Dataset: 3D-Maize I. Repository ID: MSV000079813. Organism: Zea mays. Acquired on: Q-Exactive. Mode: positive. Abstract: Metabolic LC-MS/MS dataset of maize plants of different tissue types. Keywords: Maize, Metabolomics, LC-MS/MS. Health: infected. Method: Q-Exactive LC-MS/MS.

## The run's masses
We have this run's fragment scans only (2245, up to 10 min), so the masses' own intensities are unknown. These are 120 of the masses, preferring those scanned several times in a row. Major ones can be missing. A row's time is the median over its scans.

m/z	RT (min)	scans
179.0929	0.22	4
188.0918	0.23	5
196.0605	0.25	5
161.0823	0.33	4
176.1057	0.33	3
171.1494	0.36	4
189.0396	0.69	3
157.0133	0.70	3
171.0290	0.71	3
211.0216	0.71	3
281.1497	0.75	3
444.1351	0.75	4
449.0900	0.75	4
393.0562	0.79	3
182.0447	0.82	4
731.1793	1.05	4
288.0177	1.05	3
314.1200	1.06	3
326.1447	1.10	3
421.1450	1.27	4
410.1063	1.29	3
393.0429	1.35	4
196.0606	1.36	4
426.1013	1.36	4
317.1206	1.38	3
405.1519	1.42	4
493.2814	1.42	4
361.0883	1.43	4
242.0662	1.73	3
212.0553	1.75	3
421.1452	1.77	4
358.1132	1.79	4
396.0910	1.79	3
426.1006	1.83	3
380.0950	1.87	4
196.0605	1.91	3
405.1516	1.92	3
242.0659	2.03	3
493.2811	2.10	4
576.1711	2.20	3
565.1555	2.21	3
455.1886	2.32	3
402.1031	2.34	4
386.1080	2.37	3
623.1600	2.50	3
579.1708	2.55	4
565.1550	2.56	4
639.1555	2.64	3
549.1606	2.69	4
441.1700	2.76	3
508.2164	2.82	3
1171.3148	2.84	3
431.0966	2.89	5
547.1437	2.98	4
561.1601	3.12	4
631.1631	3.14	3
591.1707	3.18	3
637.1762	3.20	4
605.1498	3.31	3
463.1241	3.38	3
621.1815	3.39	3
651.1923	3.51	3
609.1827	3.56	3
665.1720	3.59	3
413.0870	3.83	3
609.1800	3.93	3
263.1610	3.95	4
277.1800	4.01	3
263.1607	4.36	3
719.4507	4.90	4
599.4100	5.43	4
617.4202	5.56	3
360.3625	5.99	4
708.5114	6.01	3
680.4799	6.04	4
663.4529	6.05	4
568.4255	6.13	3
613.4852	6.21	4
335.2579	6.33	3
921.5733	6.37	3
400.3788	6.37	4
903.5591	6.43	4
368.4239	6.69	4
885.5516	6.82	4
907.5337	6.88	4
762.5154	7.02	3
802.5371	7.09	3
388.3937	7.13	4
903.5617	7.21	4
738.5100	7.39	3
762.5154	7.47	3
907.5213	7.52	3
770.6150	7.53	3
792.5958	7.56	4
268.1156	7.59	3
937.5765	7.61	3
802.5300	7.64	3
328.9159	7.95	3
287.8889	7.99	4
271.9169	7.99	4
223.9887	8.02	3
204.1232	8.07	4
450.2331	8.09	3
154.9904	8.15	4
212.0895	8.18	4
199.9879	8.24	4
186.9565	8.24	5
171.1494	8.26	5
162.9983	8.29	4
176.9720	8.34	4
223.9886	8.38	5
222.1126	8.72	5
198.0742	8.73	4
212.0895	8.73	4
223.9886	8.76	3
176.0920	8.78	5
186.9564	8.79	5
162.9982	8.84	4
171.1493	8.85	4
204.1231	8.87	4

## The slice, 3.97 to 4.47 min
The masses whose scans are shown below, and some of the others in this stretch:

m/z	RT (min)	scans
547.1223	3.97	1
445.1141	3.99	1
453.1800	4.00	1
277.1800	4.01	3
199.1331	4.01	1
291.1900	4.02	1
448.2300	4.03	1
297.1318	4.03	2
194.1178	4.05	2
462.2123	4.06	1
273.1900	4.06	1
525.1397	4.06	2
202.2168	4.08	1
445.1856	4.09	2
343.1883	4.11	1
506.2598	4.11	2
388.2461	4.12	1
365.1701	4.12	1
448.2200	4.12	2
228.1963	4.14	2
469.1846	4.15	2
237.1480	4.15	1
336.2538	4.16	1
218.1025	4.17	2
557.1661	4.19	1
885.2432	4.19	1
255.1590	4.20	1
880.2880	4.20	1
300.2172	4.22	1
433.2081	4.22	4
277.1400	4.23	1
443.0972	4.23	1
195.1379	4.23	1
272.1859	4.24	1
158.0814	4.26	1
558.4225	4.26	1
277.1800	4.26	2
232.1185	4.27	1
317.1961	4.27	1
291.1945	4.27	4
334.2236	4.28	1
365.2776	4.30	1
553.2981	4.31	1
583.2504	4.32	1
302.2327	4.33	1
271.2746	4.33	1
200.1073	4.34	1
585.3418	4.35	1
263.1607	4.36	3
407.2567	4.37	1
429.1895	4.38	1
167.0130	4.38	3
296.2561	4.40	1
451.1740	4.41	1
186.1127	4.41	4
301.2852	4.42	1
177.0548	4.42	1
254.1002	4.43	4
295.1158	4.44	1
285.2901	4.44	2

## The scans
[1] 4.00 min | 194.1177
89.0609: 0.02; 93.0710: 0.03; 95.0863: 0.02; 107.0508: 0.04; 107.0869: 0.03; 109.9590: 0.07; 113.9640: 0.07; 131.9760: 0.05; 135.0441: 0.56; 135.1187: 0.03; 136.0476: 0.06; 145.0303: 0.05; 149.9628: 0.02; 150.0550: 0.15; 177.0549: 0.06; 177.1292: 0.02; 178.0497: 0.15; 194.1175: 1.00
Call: Likely formula C11H15NO2 ([M+H]+, ion C11H16NO2+). Estimated probability 0.71.
Peaks: 194.1175 = C11H16NO2+ precursor; 150.0550 = C8H8NO2+ loss of C3H8; 135.0441 = C8H7O2+ loss of C3H9N; 93.0710 = C7H9+ loss of C4H7NO2

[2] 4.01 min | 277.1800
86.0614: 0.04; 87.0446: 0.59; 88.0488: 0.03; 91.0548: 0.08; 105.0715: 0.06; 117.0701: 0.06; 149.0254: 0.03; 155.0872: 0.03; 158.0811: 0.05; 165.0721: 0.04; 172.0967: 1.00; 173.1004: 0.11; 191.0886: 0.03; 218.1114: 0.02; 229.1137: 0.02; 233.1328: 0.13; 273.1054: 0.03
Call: Best ion formula, uncertain: C17H25O3+. This spectrum alone may not be enough to confirm it. Much of the strong signal is not assigned to this ion.

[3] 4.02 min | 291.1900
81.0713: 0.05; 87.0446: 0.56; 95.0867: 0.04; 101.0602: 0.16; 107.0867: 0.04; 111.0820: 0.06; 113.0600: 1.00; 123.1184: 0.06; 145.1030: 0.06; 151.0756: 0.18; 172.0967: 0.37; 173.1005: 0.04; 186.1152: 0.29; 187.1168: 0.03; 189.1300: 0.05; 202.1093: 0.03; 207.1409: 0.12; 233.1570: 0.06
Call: Fragments with one fitting formula: 113.0600 C6H9O2+, 101.0602 C5H9O2+, 87.0446 C4H7O2+.

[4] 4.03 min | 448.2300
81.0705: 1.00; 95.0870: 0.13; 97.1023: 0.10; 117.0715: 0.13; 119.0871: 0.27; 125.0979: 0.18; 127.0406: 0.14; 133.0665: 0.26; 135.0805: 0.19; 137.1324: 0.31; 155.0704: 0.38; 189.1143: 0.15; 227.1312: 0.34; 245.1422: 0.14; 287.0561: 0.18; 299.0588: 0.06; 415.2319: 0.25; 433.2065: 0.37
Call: Fragments with one fitting formula: 155.0704 C8H11O3+, 137.1324 C10H17+, 135.0805 C9H11O+, 81.0705 C6H9+.

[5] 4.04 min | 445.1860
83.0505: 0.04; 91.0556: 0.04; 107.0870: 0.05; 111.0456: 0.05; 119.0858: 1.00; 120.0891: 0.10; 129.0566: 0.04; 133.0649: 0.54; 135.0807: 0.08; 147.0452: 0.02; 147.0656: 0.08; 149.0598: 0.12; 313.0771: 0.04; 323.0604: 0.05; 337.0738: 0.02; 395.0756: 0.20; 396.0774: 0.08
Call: Fragments with one fitting formula: 147.0656 C6H11O4+, 135.0807 C9H11O+, 119.0858 C9H11+.

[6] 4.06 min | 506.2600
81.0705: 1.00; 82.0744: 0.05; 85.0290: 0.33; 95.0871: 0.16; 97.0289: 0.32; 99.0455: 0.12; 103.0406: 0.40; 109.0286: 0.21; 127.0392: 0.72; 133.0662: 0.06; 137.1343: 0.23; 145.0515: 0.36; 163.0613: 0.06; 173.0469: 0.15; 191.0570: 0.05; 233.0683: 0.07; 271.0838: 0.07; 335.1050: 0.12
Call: The ion is C23H40NO11+. Estimated probability 1.00.
Peaks: 173.0469 = C10H7NO2+•; 163.0613 = C6H11O5+; 127.0392 = C6H7O3+; 109.0286 = C6H5O2+; 97.0289 = C5H5O2+; 85.0290 = C4H5O2+; 81.0705 = C6H9+

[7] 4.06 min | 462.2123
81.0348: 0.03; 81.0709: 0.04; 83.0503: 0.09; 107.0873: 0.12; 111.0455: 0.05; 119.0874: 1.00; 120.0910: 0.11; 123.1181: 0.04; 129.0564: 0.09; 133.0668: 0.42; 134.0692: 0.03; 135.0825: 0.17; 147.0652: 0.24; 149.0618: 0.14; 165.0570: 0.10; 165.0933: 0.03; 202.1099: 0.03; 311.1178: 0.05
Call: The ion is C24H32NO8+. This scan alone may not settle the call. Much of the strong signal is not assigned to this ion.

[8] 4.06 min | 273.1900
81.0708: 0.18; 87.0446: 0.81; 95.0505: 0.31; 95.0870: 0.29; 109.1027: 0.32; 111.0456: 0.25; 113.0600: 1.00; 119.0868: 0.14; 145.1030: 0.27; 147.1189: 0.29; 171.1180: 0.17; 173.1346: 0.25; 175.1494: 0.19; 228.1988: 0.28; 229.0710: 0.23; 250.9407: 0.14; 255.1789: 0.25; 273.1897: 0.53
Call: Neutral losses: H2O to 255.1789. Fragments with one fitting formula: 113.0600 C6H9O2+, 87.0446 C4H7O2+.

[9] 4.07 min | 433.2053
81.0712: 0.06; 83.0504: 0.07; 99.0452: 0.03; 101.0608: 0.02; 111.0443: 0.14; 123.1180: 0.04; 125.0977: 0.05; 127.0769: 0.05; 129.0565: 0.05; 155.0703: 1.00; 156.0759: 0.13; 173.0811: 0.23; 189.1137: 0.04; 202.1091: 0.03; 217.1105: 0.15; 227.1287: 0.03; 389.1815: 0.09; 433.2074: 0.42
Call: Likely formula C20H32O10 ([M+H]+, ion C20H33O10+). This scan alone may not settle the call. Estimated probability 0.74.
Peaks: 433.2074 = C20H33O10+ precursor; 389.1815 = C18H29O9+ loss of C2H4O; 173.0811 = C8H13O4+; 155.0703 = C8H11O3+; 123.1180 = C9H15+; 111.0443 = C6H7O2+
Ranked candidates for C20H32O10 [M+H]+: 1,4,7,14,17,20-hexaoxacyclohexacosane-8,13,21,26-tetrone, O=C1CCCCC(=O)OCCOCCOC(=O)CCCCC(=O)OCCOCCO1: 0.46; other: 0.54

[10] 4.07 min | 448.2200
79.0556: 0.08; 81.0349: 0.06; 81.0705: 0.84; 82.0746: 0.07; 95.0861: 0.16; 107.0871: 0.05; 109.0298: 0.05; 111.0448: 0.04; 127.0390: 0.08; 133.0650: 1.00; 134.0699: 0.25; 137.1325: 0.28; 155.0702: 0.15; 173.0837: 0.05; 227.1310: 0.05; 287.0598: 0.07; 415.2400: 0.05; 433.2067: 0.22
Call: Likely formula C20H30O10 ([M+NH4]+, ion C20H34NO10+). Estimated probability 0.77.
Peaks: 155.0702 = C8H11O3+; 137.1325 = C10H17+; 133.0650 = C9H9O+; 127.0390 = C6H7O3+; 95.0861 = C7H11+; 81.0705 = C6H9+

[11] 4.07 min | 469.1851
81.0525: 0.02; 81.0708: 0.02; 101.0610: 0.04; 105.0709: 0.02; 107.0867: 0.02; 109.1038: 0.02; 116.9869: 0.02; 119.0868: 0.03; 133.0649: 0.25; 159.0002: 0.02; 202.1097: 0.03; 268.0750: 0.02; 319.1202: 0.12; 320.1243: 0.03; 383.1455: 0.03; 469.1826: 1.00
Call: The ion is C24H30NaO8+. This scan alone may not settle the call. Estimated probability 0.92.
Peaks: 469.1826 = C24H30NaO8+ precursor; 383.1455 = C20H24NaO6+ loss of C4H6O2; 133.0649 = C9H9O+; 107.0867 = C8H11+; 105.0709 = C8H9+; 81.0708 = C6H9+

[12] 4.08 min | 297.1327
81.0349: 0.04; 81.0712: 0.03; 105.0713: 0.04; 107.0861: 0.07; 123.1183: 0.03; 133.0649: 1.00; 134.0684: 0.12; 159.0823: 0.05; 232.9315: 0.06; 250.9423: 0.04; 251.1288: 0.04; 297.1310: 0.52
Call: Formula candidates: C15H21O6+ 0.76. The first would be C15H20O6 as [M+H]+. If C15H21O6+: peaks explained: 133.0649 C9H9O+, 107.0861 C8H11+.

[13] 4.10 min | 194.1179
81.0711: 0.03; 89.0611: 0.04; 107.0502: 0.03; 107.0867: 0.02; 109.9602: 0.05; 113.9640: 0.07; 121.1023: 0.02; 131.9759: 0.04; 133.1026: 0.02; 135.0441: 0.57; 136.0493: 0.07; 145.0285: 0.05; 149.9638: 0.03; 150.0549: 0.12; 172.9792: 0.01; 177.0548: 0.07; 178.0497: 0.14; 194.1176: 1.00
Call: Likely formula C11H15NO2 ([M+H]+, ion C11H16NO2+). This scan alone may not settle the call. Estimated probability 0.79.
Peaks: 194.1176 = C11H16NO2+ precursor; 150.0549 = C8H8NO2+ loss of C3H8; 135.0441 = C8H7O2+ loss of C3H9N; 107.0502 = C7H7O+ loss of C4H9NO

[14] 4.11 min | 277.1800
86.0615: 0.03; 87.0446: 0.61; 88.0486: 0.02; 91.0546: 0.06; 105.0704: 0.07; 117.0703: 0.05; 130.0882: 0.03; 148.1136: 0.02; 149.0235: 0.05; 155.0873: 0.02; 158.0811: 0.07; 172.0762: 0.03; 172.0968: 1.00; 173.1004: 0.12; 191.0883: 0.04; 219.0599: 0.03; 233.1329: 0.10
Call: Best ion formula, uncertain: C17H25O3+. This spectrum alone may not be enough to confirm it. Much of the strong signal is not assigned to this ion.

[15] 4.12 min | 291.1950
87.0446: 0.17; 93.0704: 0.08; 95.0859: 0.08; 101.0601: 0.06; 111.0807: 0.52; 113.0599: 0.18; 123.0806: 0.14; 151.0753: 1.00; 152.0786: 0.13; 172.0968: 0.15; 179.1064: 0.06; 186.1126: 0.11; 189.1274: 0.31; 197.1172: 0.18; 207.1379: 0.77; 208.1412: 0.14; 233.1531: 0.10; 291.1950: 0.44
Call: The ion is C18H27O3+. This ion alone may not settle the call. Estimated probability 0.91.
Peaks: 291.1950 = C18H27O3+ precursor; 233.1531 = C15H21O2+ loss of C3H6O; 207.1379 = C13H19O2+ loss of C5H8O; 197.1172 = C11H17O3+ loss of C7H10; 189.1274 = C13H17O+ loss of C5H10O2; 179.1064 = C11H15O2+ loss of C7H12O; 151.0753 = C9H11O2+ loss of C9H16O; 123.0806 = C8H11O+ loss of C10H16O2; 113.0599 = C6H9O2+ loss of C12H18O; 111.0807 = C7H11O+ loss of C11H16O2; 101.0601 = C5H9O2+ loss of C13H18O; 95.0859 = C7H11+ loss of C11H16O3; 93.0704 = C7H9+ loss of C11H18O3; 87.0446 = C4H7O2+

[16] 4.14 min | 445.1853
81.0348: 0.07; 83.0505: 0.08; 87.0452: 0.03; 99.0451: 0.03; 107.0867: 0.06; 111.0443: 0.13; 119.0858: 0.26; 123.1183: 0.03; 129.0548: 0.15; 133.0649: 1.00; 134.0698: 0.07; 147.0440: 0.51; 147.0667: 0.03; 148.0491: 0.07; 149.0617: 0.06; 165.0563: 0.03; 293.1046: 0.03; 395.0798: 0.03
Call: Likely formula C24H28O8 ([M+H]+, ion C24H29O8+). This scan alone may not settle the call. Estimated probability 0.70.
Peaks: 147.0440 = C9H7O2+; 133.0649 = C9H9O+; 129.0548 = C6H9O3+; 119.0858 = C9H11+; 111.0443 = C6H7O2+; 107.0867 = C8H11+

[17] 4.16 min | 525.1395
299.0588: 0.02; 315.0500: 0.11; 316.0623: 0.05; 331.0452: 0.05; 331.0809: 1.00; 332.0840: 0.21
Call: Best ion formula, uncertain: C27H25O11+. This scan alone may not settle the call. Estimated probability 0.73.
Peaks: 331.0809 = C17H15O7+ loss of C10H10O4; 331.0452 = C16H11O8+ loss of C11H14O3; 315.0500 = C16H11O7+
Ranked candidates for C27H24O11 [M+H]+: COc1cc(C(=O)C(CO)Oc2c(OC)cc(-c3cc(=O)c4c(O)cc(O)cc4o3)cc2OC)ccc1O (in silico): 0.13; other: 0.87

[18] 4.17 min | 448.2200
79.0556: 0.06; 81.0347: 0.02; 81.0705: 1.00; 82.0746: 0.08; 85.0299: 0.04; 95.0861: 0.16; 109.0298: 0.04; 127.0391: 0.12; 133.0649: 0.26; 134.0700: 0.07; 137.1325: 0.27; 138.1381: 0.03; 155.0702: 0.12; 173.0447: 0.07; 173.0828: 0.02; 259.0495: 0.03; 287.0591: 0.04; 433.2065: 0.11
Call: Likely formula C20H30O10 ([M+NH4]+, ion C20H34NO10+). Estimated probability 0.77.
Peaks: 173.0447 = C7H9O5+; 155.0702 = C8H11O3+; 137.1325 = C10H17+; 133.0649 = C9H9O+; 127.0391 = C6H7O3+; 95.0861 = C7H11+; 81.0705 = C6H9+

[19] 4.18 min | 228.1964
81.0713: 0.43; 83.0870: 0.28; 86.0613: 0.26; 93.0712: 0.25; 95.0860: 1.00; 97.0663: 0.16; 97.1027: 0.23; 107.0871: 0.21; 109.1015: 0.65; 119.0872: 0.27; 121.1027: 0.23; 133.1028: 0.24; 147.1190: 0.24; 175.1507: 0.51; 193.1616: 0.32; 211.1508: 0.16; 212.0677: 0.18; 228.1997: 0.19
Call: The ion is C13H26NO2+. This scan alone may not settle the call.

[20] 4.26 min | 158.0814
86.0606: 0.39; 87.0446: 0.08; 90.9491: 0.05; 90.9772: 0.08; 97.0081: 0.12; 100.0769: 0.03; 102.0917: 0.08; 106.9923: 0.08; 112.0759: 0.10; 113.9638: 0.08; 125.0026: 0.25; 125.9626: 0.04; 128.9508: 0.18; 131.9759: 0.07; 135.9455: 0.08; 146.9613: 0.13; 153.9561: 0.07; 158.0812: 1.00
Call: The ion is C7H12NO3+. This ion alone may not settle the call.

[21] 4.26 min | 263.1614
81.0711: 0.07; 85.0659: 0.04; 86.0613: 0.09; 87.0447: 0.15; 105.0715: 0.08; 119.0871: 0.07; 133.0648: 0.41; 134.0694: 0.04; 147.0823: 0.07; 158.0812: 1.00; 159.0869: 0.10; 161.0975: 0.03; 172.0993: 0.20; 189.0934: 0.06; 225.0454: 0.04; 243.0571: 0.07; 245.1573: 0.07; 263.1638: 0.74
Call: Neutral losses: C3H9NO2 to 172.0993. Fragments with one fitting formula: 158.0812 C7H12NO3+, 87.0447 C4H7O2+.

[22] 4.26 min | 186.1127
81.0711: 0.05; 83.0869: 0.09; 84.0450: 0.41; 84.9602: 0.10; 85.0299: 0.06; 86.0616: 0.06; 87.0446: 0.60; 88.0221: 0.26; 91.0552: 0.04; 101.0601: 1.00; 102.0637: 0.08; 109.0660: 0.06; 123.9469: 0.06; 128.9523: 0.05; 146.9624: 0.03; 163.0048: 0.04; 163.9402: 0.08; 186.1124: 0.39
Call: Best ion formula, uncertain: C9H16NO3+. Estimated probability 0.78.
Peaks: 186.1124 = C9H16NO3+ precursor; 101.0601 = C5H9O2+ loss of C4H7NO; 87.0446 = C4H7O2+ loss of C5H9NO; 84.0450 = C4H6NO+ loss of C5H10O2

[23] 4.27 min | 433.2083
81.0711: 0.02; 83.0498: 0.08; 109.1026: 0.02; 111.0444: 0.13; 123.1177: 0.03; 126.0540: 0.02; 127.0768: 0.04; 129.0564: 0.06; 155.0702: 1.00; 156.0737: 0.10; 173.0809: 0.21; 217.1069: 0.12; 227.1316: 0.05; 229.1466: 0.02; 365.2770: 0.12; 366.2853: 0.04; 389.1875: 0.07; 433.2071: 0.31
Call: Tentatively 1,4,7,14,17,20-hexaoxacyclohexacosane-8,13,21,26-tetrone, O=C1CCCCC(=O)OCCOCCOC(=O)CCCCC(=O)OCCOCCO1 (C20H32O10, [M+H]+). This scan alone may not settle the call. Estimated probability 0.55.
Peaks: 433.2071 = C20H33O10+ precursor; 217.1069 = C10H17O5+; 173.0809 = C8H13O4+; 155.0702 = C8H11O3+; 111.0444 = C6H7O2+; 83.0498 = C5H7O+
Ranked candidates for C20H32O10 [M+H]+: 1,4,7,14,17,20-hexaoxacyclohexacosane-8,13,21,26-tetrone, O=C1CCCCC(=O)OCCOCCOC(=O)CCCCC(=O)OCCOCCO1: 0.55; other: 0.45

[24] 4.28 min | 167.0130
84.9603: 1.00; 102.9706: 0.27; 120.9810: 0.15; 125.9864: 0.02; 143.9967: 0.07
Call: Likely inorganic or metal-containing ion. Estimated probability 0.80.

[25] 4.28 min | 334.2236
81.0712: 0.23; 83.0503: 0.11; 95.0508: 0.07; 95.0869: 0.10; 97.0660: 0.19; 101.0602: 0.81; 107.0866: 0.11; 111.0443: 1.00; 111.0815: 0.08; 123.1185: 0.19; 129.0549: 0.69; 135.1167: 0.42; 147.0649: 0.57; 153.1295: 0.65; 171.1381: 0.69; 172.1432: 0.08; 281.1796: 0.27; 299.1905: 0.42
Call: Formula candidates: C16H32NO6+ 0.44. Fragments with one fitting formula: 171.1381 C10H19O2+, 135.1167 C10H15+, 129.0549 C6H9O3+, 111.0443 C6H7O2+, 101.0602 C5H9O2+.

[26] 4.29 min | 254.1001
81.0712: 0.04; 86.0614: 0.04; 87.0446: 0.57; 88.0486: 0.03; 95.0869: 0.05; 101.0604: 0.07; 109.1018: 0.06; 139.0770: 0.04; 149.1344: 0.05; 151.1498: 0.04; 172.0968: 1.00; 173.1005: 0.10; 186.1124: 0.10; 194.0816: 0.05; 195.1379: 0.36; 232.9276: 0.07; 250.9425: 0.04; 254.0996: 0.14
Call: Likely formula C10H17NO5 ([M+Na]+, ion C10H17NNaO5+). Estimated probability 0.75.
Peaks: 254.0996 = C10H17NNaO5+ precursor; 194.0816 = C10H12NO3+; 186.1124 = C9H16NO3+ loss of CHNaO2; 172.0968 = C8H14NO3+ loss of C2H3NaO2; 109.1018 = C8H13+ loss of C2H4NNaO5; 101.0604 = C5H9O2+ loss of C5H8NNaO3; 87.0446 = C4H7O2+ loss of C6H10NNaO3
Ranked candidates for C10H17NO5 [M+Na]+: 2-[acetyl(2-acetyloxyethyl)amino]ethyl acetate, CC(=O)OCCN(CCOC(C)=O)C(C)=O: 0.38; other: 0.62

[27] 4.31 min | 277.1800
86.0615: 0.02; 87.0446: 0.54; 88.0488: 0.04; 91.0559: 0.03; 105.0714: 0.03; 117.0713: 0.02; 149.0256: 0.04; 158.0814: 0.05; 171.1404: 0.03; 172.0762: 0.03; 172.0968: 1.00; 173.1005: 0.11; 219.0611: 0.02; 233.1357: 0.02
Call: Best ion formula, uncertain: C17H25O3+. This scan alone may not settle the call. Much of the strong signal is not assigned to this ion.

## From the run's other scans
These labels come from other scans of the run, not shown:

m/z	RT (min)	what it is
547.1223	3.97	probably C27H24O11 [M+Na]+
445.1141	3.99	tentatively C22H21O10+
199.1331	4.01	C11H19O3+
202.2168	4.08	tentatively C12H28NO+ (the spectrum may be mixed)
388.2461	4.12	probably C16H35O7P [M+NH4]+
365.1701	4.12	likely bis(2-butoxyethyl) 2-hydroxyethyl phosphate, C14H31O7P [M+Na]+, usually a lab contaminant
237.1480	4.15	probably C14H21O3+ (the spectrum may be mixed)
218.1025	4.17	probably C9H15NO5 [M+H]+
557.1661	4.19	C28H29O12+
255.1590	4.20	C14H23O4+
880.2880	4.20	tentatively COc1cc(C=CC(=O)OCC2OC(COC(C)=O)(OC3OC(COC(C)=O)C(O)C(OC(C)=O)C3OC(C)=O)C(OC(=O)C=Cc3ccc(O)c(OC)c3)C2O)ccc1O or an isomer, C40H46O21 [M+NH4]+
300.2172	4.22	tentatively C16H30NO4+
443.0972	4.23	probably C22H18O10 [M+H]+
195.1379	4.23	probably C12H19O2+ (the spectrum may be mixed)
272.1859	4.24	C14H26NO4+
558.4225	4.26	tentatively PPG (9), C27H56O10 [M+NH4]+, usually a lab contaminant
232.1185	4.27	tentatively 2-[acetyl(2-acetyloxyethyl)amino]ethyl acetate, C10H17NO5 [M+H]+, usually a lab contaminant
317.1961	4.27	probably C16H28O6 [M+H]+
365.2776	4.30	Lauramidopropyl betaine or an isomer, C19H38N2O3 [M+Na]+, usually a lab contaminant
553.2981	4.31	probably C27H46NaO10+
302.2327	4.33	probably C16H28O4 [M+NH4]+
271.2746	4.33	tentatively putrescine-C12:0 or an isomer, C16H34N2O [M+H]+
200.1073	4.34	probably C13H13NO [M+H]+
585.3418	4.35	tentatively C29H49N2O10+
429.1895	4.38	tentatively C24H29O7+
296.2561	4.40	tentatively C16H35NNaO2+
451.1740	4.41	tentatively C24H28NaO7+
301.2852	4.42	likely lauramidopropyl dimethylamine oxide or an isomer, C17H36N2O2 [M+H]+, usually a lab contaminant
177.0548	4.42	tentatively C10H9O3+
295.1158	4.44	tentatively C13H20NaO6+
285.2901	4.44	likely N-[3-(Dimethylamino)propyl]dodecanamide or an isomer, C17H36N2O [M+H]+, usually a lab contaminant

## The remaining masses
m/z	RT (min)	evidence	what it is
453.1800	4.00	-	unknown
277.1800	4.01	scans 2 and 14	tentatively C17H25O3+ (the spectrum may be mixed)
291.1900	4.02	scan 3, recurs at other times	unknown (perhaps background, or a peak's tail)
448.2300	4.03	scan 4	unknown
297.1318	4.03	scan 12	unknown
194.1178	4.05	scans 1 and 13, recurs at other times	probably C11H15NO2 [M+H]+ (perhaps background, or a peak's tail)
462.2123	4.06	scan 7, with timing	probably [M+NH4]+ of the molecule that gives 445.1856 (C24H28O8)
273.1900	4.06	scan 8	unknown
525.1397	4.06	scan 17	tentatively C27H25O11+
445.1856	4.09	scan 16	probably C24H28O8 [M+H]+
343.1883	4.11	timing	probably [M+H]+ of the molecule that gives 365.1701 (likely bis(2-butoxyethyl) 2-hydroxyethyl phosphate), usually a lab contaminant
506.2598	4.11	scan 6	C23H40NO11+
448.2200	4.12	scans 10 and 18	probably C20H30O10 [M+NH4]+
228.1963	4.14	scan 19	probably C13H26NO2+
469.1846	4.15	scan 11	probably C24H30NaO8+
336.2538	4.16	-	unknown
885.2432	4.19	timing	probably [M+Na]+ of the molecule that gives 880.2880 (C40H46O21)
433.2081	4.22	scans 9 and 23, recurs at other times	tentatively 1,4,7,14,17,20-hexaoxacyclohexacosane-8,13,21,26-tetrone, C20H32O10 [M+H]+, usually a lab contaminant (perhaps background, or a peak's tail)
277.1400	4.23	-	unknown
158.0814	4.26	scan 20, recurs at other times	probably C7H12NO3+ (perhaps background, or a peak's tail)
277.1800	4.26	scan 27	tentatively C17H25O3+ (the spectrum may be mixed)
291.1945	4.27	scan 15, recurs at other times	probably C18H27O3+ (perhaps background, or a peak's tail)
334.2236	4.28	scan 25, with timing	probably [M+NH4]+ of the molecule that gives 317.1961 (C16H28O6)
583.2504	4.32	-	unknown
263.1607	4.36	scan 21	unknown
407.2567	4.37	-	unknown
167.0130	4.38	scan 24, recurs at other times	probably an inorganic or metal-containing ion (perhaps background, or a peak's tail)
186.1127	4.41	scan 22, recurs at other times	tentatively C9H16NO3+ (perhaps background, or a peak's tail)
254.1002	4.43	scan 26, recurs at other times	probably C10H17NO5 [M+Na]+ (perhaps background, or a peak's tail)

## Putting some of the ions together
- At 4.09 min, 2 masses probably come from one molecule, C24H28O8: 445.1856 [M+H]+ and 462.2123 [M+NH4]+.
- At 4.12 min, 2 masses probably come from one molecule, likely bis(2-butoxyethyl) 2-hydroxyethyl phosphate (C14H31O7P), usually a lab contaminant: 365.1701 [M+Na]+ and 343.1883 [M+H]+.
- At 4.20 min, 2 masses probably come from one molecule, tentatively COc1cc(C=CC(=O)OCC2OC(COC(C)=O)(OC3OC(COC(C)=O)C(O)C(OC(C)=O)C3OC(C)=O)C(OC(=O)C=Cc3ccc(O)c(OC)c3)C2O)ccc1O or an isomer (C40H46O21): 880.2880 [M+NH4]+ and 885.2432 [M+Na]+.
- At 4.27 min, 2 masses probably come from one molecule, C16H28O6: 317.1961 [M+H]+ and 334.2236 [M+NH4]+.